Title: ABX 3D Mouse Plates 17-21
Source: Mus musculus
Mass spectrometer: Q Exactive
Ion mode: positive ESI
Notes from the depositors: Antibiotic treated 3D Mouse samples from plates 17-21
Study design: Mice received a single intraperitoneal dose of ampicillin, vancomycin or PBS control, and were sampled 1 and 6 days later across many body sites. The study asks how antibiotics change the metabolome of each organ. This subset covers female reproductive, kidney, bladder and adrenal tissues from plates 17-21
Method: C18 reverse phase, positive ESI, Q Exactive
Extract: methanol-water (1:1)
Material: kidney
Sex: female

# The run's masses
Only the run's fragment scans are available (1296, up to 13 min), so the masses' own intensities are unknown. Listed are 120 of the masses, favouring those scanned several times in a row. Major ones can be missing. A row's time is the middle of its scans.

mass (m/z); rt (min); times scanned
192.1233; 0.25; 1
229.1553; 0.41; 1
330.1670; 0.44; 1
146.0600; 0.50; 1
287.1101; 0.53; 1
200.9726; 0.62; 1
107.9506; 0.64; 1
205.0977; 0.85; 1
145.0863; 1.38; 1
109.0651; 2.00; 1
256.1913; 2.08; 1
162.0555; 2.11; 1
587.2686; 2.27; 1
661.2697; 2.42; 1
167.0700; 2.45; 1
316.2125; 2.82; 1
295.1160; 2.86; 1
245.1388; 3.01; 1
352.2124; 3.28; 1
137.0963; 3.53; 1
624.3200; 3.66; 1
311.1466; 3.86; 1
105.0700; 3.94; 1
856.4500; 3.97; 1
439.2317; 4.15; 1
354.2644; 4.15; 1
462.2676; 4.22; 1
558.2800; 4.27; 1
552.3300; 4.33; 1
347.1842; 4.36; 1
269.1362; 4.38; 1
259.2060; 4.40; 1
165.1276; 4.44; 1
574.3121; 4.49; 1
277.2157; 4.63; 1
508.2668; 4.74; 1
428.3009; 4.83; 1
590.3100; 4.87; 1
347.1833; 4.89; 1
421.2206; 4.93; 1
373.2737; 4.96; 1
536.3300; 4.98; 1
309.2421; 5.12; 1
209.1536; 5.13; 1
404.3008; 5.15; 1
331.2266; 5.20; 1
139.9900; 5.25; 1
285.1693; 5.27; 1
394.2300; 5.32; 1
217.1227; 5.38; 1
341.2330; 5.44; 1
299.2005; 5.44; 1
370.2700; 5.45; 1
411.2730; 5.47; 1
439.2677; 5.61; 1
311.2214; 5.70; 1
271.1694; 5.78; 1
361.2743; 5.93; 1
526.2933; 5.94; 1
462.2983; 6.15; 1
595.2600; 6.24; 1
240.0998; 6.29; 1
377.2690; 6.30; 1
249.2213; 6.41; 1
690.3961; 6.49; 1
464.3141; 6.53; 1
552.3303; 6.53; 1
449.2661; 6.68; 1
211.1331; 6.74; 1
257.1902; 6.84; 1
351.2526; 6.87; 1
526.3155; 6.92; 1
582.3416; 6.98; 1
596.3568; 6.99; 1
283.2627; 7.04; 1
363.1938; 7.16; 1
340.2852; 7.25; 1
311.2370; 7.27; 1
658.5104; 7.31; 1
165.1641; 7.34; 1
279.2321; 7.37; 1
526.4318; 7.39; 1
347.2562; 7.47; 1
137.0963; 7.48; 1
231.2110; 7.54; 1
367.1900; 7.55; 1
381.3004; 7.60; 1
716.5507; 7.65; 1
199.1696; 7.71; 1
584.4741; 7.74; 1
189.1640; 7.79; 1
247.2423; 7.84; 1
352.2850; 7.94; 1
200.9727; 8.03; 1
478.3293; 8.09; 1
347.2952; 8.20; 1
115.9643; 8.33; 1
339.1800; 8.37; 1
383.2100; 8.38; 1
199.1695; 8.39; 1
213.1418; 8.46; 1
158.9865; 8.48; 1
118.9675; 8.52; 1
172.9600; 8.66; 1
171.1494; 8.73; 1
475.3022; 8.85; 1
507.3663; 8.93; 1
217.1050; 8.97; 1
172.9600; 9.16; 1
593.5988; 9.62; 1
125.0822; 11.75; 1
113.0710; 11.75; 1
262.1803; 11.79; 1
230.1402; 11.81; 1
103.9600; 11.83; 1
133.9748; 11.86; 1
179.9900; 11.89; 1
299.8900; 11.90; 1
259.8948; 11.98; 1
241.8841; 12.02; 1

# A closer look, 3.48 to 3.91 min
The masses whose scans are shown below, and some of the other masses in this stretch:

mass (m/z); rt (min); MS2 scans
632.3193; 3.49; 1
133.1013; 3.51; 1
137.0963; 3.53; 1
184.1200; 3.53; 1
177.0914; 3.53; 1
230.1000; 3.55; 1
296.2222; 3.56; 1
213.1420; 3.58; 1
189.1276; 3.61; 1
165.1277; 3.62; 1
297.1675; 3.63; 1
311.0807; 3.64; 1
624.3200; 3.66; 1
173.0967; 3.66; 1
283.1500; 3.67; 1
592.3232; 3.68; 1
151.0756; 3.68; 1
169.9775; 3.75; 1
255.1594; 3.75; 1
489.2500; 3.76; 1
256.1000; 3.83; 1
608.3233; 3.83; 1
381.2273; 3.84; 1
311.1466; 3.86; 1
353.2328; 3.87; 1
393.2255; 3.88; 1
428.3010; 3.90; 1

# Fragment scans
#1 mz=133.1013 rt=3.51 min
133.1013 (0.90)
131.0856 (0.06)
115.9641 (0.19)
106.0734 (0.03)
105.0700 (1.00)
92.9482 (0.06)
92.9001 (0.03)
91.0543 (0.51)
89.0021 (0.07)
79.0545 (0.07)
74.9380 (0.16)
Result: Composition C10H13+; not identified further. Possibly formed in the source.
Peak assignments: 79.0545 = C6H7+ (C4H6 lost); 91.0543 = C7H7+ (C3H6 lost); 105.0700 = C8H9+ (C2H4 lost); 133.1013 = precursor

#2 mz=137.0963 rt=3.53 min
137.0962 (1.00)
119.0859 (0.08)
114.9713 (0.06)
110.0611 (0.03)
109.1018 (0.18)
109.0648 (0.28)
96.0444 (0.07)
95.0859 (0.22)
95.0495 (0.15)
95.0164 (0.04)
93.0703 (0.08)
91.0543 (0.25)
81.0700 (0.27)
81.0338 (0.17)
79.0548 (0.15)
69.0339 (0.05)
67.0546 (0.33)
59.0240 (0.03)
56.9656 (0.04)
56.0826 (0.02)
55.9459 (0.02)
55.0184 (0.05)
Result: Composition C9H13O+; not identified further.
Peak assignments: 55.0184 = C3H3O+ (C6H10 lost); 67.0546 = C5H7+ (C4H6O lost); 69.0339 = C4H5O+ (C5H8 lost); 79.0548 = C6H7+ (C3H6O lost); 81.0338 = C5H5O+ (C4H8 lost); 81.0700 = C6H9+ (C3H4O lost); 91.0543 = C7H7+ (C2H6O lost); 93.0703 = C7H9+ (C2H4O lost); 95.0495 = C6H7O+ (C3H6 lost); 95.0859 = C7H11+ (C2H2O lost); 109.0648 = C7H9O+ (C2H4 lost); 109.1018 = C8H13+ (CO lost); 119.0859 = C9H11+ (H2O lost); 137.0962 = precursor

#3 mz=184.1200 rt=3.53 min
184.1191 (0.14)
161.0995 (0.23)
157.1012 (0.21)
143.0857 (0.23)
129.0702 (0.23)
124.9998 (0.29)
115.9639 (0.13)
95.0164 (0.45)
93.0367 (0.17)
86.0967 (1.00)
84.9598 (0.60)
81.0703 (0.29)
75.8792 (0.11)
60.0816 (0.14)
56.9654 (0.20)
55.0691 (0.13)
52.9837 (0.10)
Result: Formula: undetermined. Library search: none.

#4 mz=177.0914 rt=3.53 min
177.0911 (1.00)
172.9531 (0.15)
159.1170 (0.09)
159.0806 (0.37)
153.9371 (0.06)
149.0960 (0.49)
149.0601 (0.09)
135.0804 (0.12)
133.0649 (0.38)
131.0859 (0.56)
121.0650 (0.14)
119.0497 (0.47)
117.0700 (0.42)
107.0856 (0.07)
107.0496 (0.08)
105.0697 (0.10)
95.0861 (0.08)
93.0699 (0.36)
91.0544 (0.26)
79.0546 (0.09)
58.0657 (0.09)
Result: Composition C11H13O2+; not identified further.
Peak assignments: 79.0546 = C6H7+ (C5H6O2 lost); 91.0544 = C7H7+ (C4H6O2 lost); 93.0699 = C7H9+ (C4H4O2 lost); 95.0861 = C7H11+ (C4H2O2 lost); 105.0697 = C8H9+ (C3H4O2 lost); 107.0496 = C7H7O+ (C4H6O lost); 107.0856 = C8H11+ (C3H2O2 lost); 117.0700 = C9H9+ (C2H4O2 lost); 119.0497 = C8H7O+ (C3H6O lost); 121.0650 = C8H9O+ (C3H4O lost); 131.0859 = C10H11+ (CH2O2 lost); 133.0649 = C9H9O+ (C2H4O lost); 135.0804 = C9H11O+ (C2H2O lost); 149.0601 = C9H9O2+ (C2H4 lost); 149.0960 = C10H13O+ (CO lost); 159.0806 = C11H11O+ (H2O lost); 177.0911 = precursor

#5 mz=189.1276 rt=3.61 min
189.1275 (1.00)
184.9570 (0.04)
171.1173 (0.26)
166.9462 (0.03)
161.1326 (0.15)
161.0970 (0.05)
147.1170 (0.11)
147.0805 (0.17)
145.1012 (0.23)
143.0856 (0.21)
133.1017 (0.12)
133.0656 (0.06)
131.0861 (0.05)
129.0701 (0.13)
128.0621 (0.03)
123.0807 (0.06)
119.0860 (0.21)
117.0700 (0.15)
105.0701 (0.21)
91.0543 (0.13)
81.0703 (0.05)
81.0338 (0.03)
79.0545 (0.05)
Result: Composition C13H17O+; not identified further.
Peak assignments: 79.0545 = C6H7+ (C7H10O lost); 81.0338 = C5H5O+ (C8H12 lost); 81.0703 = C6H9+ (C7H8O lost); 91.0543 = C7H7+ (C6H10O lost); 105.0701 = C8H9+ (C5H8O lost); 117.0700 = C9H9+ (C4H8O lost); 119.0860 = C9H11+ (C4H6O lost); 123.0807 = C8H11O+ (C5H6 lost); 128.0621 = C10H8+•; 129.0701 = C10H9+ (C3H8O lost); 131.0861 = C10H11+ (C3H6O lost); 133.0656 = C9H9O+ (C4H8 lost); 133.1017 = C10H13+ (C3H4O lost); 143.0856 = C11H11+ (C2H6O lost); 145.1012 = C11H13+ (C2H4O lost); 147.0805 = C10H11O+ (C3H6 lost); 147.1170 = C11H15+ (C2H2O lost); 161.0970 = C11H13O+ (C2H4 lost); 161.1326 = C12H17+ (CO lost); 171.1173 = C13H15+ (H2O lost); 189.1275 = precursor

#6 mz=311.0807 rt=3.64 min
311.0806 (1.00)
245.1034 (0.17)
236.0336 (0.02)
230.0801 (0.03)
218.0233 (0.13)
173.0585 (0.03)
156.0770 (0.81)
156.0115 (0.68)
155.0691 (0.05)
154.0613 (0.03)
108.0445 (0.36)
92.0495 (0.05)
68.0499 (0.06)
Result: Putatively Sulfadimethoxine (C12H14N4O4S, [M+H]+): COc1cc(NS(=O)(=O)c2ccc(N)cc2)nc(OC)n1 The spectrum does not separate it from Sulfadoxine (COc1ncnc(NS(=O)(=O)c2ccc(N)cc2)c1OC). Belongs to Benzenoids / Benzene and substituted derivatives.
Peak assignments: 92.0495 = C6H6N+; 108.0445 = C6H6NO+; 154.0613 = C6H8N3O2+ (C6H7NO2S lost); 156.0115 = C6H6NO2S+ (C6H9N3O2 lost); 156.0770 = C6H10N3O2+ (C6H5NO2S lost); 218.0233 = C6H8N3O4S+ (C6H7N lost); 245.1034 = C12H13N4O2+ (H2O2S lost); 311.0806 = precursor

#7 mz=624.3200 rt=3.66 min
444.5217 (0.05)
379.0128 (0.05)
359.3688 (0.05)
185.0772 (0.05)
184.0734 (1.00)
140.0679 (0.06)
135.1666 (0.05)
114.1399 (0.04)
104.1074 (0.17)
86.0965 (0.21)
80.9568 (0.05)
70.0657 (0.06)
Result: Fragments with one fitting formula: 104.1074 C5H14NO+, 86.0965 C5H12N+, 70.0657 C4H8N+. Commonly read as 104.1074 (choline), though other structures fit. Formula: undetermined. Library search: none.

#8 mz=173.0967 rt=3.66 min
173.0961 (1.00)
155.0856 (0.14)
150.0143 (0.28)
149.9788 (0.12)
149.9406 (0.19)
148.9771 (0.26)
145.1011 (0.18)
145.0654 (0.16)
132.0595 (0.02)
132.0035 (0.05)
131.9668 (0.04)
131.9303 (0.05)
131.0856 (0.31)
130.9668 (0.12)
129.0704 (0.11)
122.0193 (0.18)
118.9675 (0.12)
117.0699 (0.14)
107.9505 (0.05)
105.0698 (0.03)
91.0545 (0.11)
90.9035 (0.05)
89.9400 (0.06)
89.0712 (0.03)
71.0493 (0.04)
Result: Composition C12H13O+; not identified further.

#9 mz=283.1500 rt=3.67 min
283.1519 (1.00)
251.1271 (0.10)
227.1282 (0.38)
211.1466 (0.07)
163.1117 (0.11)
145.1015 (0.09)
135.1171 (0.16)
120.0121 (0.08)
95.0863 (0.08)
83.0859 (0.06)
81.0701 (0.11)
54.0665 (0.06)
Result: Fragments with one fitting formula: 145.1015 C11H13+, 95.0863 C7H11+, 83.0859 C6H11+, 81.0701 C6H9+. Formula: undetermined. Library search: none.

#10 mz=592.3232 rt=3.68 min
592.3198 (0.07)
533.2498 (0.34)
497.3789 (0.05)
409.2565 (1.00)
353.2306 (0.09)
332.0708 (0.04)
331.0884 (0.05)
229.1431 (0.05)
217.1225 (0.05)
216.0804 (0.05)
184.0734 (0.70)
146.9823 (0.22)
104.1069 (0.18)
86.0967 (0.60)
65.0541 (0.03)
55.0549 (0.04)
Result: A weak lead: LPC 18:1;O3, C26H52NO10P, [M+Na]+.
Peak assignments: 86.0967 = C5H12N+; 104.1069 = C5H14NO+; 146.9823 = C2H5NaO4P+; 216.0804 = C16H10N+; 217.1225 = C14H17O2+; 229.1431 = C12H21O4+; 332.0708 = C7H20NNaO10P+; 353.2306 = C18H34NaO5+; 409.2565 = C21H38NaO6+ (C5H14NO4P lost); 533.2498 = C23H43NaO10P+ (C3H9N lost); 592.3198 = precursor

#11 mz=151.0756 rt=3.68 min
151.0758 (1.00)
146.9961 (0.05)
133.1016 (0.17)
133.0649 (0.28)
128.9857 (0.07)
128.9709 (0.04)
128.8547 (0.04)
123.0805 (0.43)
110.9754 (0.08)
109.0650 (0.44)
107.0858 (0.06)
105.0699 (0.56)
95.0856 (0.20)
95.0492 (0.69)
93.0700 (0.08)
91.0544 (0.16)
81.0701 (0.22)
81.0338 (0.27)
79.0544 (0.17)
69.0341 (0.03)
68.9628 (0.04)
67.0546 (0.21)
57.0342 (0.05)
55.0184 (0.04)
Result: Composition C9H11O2+; not identified further.
Peak assignments: 55.0184 = C3H3O+ (C6H8O lost); 57.0342 = C3H5O+ (C6H6O lost); 67.0546 = C5H7+ (C4H4O2 lost); 69.0341 = C4H5O+ (C5H6O lost); 79.0544 = C6H7+ (C3H4O2 lost); 81.0338 = C5H5O+ (C4H6O lost); 81.0701 = C6H9+ (C3H2O2 lost); 91.0544 = C7H7+ (C2H4O2 lost); 93.0700 = C7H9+ (C2H2O2 lost); 95.0492 = C6H7O+ (C3H4O lost); 95.0856 = C7H11+ (C2O2 lost); 105.0699 = C8H9+ (CH2O2 lost); 107.0858 = C8H11+ (CO2 lost); 109.0650 = C7H9O+ (C2H2O lost); 123.0805 = C8H11O+ (CO lost); 133.0649 = C9H9O+ (H2O lost); 151.0758 = precursor

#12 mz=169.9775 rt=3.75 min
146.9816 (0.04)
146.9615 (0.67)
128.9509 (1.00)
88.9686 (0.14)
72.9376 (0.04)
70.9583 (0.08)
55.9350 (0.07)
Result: Likely inorganic or metal-containing ion.

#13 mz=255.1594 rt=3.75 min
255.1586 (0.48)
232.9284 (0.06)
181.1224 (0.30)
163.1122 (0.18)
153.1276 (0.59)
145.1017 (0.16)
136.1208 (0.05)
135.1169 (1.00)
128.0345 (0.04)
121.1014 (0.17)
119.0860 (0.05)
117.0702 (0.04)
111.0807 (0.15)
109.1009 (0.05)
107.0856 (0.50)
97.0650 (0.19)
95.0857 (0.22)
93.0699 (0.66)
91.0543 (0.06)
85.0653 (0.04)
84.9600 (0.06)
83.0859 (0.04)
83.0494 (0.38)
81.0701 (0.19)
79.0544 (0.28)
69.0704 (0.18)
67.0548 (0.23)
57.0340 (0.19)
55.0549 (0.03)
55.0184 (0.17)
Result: Composition C14H23O4+; not identified further.
Peak assignments: 55.0184 = C3H3O+; 57.0340 = C3H5O+ (C11H18O3 lost); 67.0548 = C5H7+ (C9H16O4 lost); 69.0704 = C5H9+ (C9H14O4 lost); 79.0544 = C6H7+ (C8H16O4 lost); 81.0701 = C6H9+ (C8H14O4 lost); 83.0494 = C5H7O+ (C9H16O3 lost); 85.0653 = C5H9O+ (C9H14O3 lost); 91.0543 = C7H7+ (C7H16O4 lost); 93.0699 = C7H9+ (C7H14O4 lost); 95.0857 = C7H11+ (C7H12O4 lost); 97.0650 = C6H9O+ (C8H14O3 lost); 107.0856 = C8H11+ (C6H12O4 lost); 109.1009 = C8H13+ (C6H10O4 lost); 111.0807 = C7H11O+ (C7H12O3 lost); 119.0860 = C9H11+ (C5H12O4 lost); 121.1014 = C9H13+ (C5H10O4 lost); 135.1169 = C10H15+ (C4H8O4 lost); 145.1017 = C11H13+; 153.1276 = C10H17O+ (C4H6O3 lost); 163.1122 = C11H15O+ (C3H8O3 lost); 181.1224 = C11H17O2+ (C3H6O2 lost); 255.1586 = precursor

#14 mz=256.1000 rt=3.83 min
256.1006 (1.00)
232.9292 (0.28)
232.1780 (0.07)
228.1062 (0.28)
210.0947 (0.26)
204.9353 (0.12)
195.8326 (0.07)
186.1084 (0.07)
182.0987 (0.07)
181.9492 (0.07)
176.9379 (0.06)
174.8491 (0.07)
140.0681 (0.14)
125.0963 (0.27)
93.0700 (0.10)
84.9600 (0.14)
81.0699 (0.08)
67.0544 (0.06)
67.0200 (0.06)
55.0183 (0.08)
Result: Composition C12H18NO3S+; not identified further. This scan alone may not settle the call.
Peak assignments: 55.0183 = C3H3O+; 67.0544 = C5H7+ (C7H11NO3S lost); 81.0699 = C6H9+ (C6H9NO3S lost); 93.0700 = C7H9+ (C5H9NO3S lost); 125.0963 = C8H13O+ (C4H5NO2S lost); 210.0947 = C11H16NOS+ (CH2O2 lost); 228.1062 = C11H18NO2S+ (CO lost); 256.1006 = precursor

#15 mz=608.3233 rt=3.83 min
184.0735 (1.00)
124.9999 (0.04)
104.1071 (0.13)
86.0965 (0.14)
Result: Fragments with one fitting formula: 104.1071 C5H14NO+, 86.0965 C5H12N+. Ranked ion formulas (unconfirmed): C30H51NNaO8S+, score 0.27. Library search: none.

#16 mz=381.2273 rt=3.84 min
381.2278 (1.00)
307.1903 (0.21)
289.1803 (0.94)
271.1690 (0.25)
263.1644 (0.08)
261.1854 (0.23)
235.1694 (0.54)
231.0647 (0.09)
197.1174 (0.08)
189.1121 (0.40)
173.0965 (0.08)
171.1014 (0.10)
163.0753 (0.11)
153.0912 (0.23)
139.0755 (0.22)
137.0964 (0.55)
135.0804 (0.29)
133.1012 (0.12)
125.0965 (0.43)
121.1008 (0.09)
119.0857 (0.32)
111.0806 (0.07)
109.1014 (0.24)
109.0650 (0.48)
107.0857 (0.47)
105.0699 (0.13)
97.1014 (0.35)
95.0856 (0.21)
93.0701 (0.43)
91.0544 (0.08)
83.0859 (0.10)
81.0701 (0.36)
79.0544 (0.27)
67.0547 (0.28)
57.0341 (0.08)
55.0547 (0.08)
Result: Tentative composition C21H33O6+.
Peak assignments: 55.0547 = C4H7+; 57.0341 = C3H5O+; 67.0547 = C5H7+; 79.0544 = C6H7+; 81.0701 = C6H9+; 83.0859 = C6H11+; 91.0544 = C7H7+; 93.0701 = C7H9+; 95.0856 = C7H11+; 97.1014 = C7H13+; 105.0699 = C8H9+; 107.0857 = C8H11+; 109.0650 = C7H9O+; 109.1014 = C8H13+; 111.0806 = C7H11O+; 119.0857 = C9H11+; 121.1008 = C9H13+; 125.0965 = C8H13O+; 133.1012 = C10H13+; 135.0804 = C9H11O+; 137.0964 = C9H13O+; 139.0755 = C8H11O2+; 153.0912 = C9H13O2+; 163.0753 = C10H11O2+; 171.1014 = C9H15O3+; 173.0965 = C12H13O+; 189.1121 = C9H17O4+ (C12H16O2 lost); 197.1174 = C11H17O3+ (C10H16O3 lost); 235.1694 = C15H23O2+ (C6H10O4 lost); 261.1854 = C17H25O2+ (C4H8O4 lost); 263.1644 = C16H23O3+ (C5H10O3 lost); 271.1690 = C18H23O2+; 289.1803 = C18H25O3+ (C3H8O3 lost); 307.1903 = C18H27O4+ (C3H6O2 lost); 381.2278 = precursor

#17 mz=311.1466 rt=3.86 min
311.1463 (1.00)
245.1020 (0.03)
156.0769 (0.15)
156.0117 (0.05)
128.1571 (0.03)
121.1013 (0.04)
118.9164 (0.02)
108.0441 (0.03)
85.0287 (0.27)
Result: The ion at 156.0769 would be the monomer if this is a proton-bound dimer. Fragments with one fitting formula: 156.0769 C6H10N3O2+, 121.1013 C9H13+, 85.0287 C4H5O2+. Ranked ion formulas (unconfirmed): C12H19N6O4+, score 0.12. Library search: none.

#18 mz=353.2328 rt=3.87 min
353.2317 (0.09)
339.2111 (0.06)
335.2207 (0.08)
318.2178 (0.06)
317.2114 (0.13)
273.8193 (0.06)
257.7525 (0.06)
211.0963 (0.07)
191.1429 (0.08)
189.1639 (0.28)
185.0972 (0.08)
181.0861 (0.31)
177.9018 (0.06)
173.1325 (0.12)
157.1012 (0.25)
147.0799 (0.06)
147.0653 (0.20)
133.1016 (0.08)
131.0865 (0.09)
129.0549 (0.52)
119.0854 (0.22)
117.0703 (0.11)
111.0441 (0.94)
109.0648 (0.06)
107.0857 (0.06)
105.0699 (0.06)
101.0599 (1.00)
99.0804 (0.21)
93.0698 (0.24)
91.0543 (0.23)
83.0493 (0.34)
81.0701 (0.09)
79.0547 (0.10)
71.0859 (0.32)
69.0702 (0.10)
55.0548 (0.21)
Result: Composition C20H33O5+; not identified further.
Peak assignments: 55.0548 = C4H7+; 69.0702 = C5H9+; 71.0859 = C5H11+; 79.0547 = C6H7+; 81.0701 = C6H9+; 83.0493 = C5H7O+; 91.0543 = C7H7+; 93.0698 = C7H9+; 99.0804 = C6H11O+; 101.0599 = C5H9O2+; 105.0699 = C8H9+; 107.0857 = C8H11+; 109.0648 = C7H9O+; 111.0441 = C6H7O2+; 117.0703 = C9H9+; 119.0854 = C9H11+; 129.0549 = C6H9O3+; 131.0865 = C10H11+; 133.1016 = C10H13+; 147.0653 = C6H11O4+; 147.0799 = C10H11O+; 157.1012 = C12H13+; 173.1325 = C13H17+ (C7H16O5 lost); 181.0861 = C10H13O3+ (C10H20O2 lost); 185.0972 = C13H13O+; 189.1639 = C14H21+ (C6H12O5 lost); 191.1429 = C13H19O+ (C7H14O4 lost); 211.0963 = C11H15O4+ (C9H18O lost); 317.2114 = C20H29O3+ (2 H2O lost); 353.2317 = precursor

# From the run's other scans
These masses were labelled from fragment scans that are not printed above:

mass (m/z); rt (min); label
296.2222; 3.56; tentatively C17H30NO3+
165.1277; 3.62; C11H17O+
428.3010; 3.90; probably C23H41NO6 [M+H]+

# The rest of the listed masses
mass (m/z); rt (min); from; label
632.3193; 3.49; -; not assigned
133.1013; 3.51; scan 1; probably C10H13+
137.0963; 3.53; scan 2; C9H13O+
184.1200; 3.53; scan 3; not assigned
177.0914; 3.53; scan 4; C11H13O2+
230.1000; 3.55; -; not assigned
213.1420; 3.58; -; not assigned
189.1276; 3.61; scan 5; C13H17O+
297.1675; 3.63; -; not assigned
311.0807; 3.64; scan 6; putatively Sulfadimethoxine or an isomer, C12H14N4O4S [M+H]+, often an added standard
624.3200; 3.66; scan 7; not assigned
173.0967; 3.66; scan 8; probably C12H13O+
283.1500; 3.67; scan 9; not assigned
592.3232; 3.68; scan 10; tentatively LPC 18:1;O3, C26H52NO10P [M+Na]+
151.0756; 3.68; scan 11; C9H11O2+
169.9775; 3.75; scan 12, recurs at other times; probably an inorganic or metal-containing ion (perhaps background, or a peak's tail)
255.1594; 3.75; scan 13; C14H23O4+
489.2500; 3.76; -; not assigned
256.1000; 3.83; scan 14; probably C12H18NO3S+
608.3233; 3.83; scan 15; not assigned
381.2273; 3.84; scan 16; tentatively C21H33O6+
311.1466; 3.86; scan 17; not assigned
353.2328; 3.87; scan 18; C20H33O5+
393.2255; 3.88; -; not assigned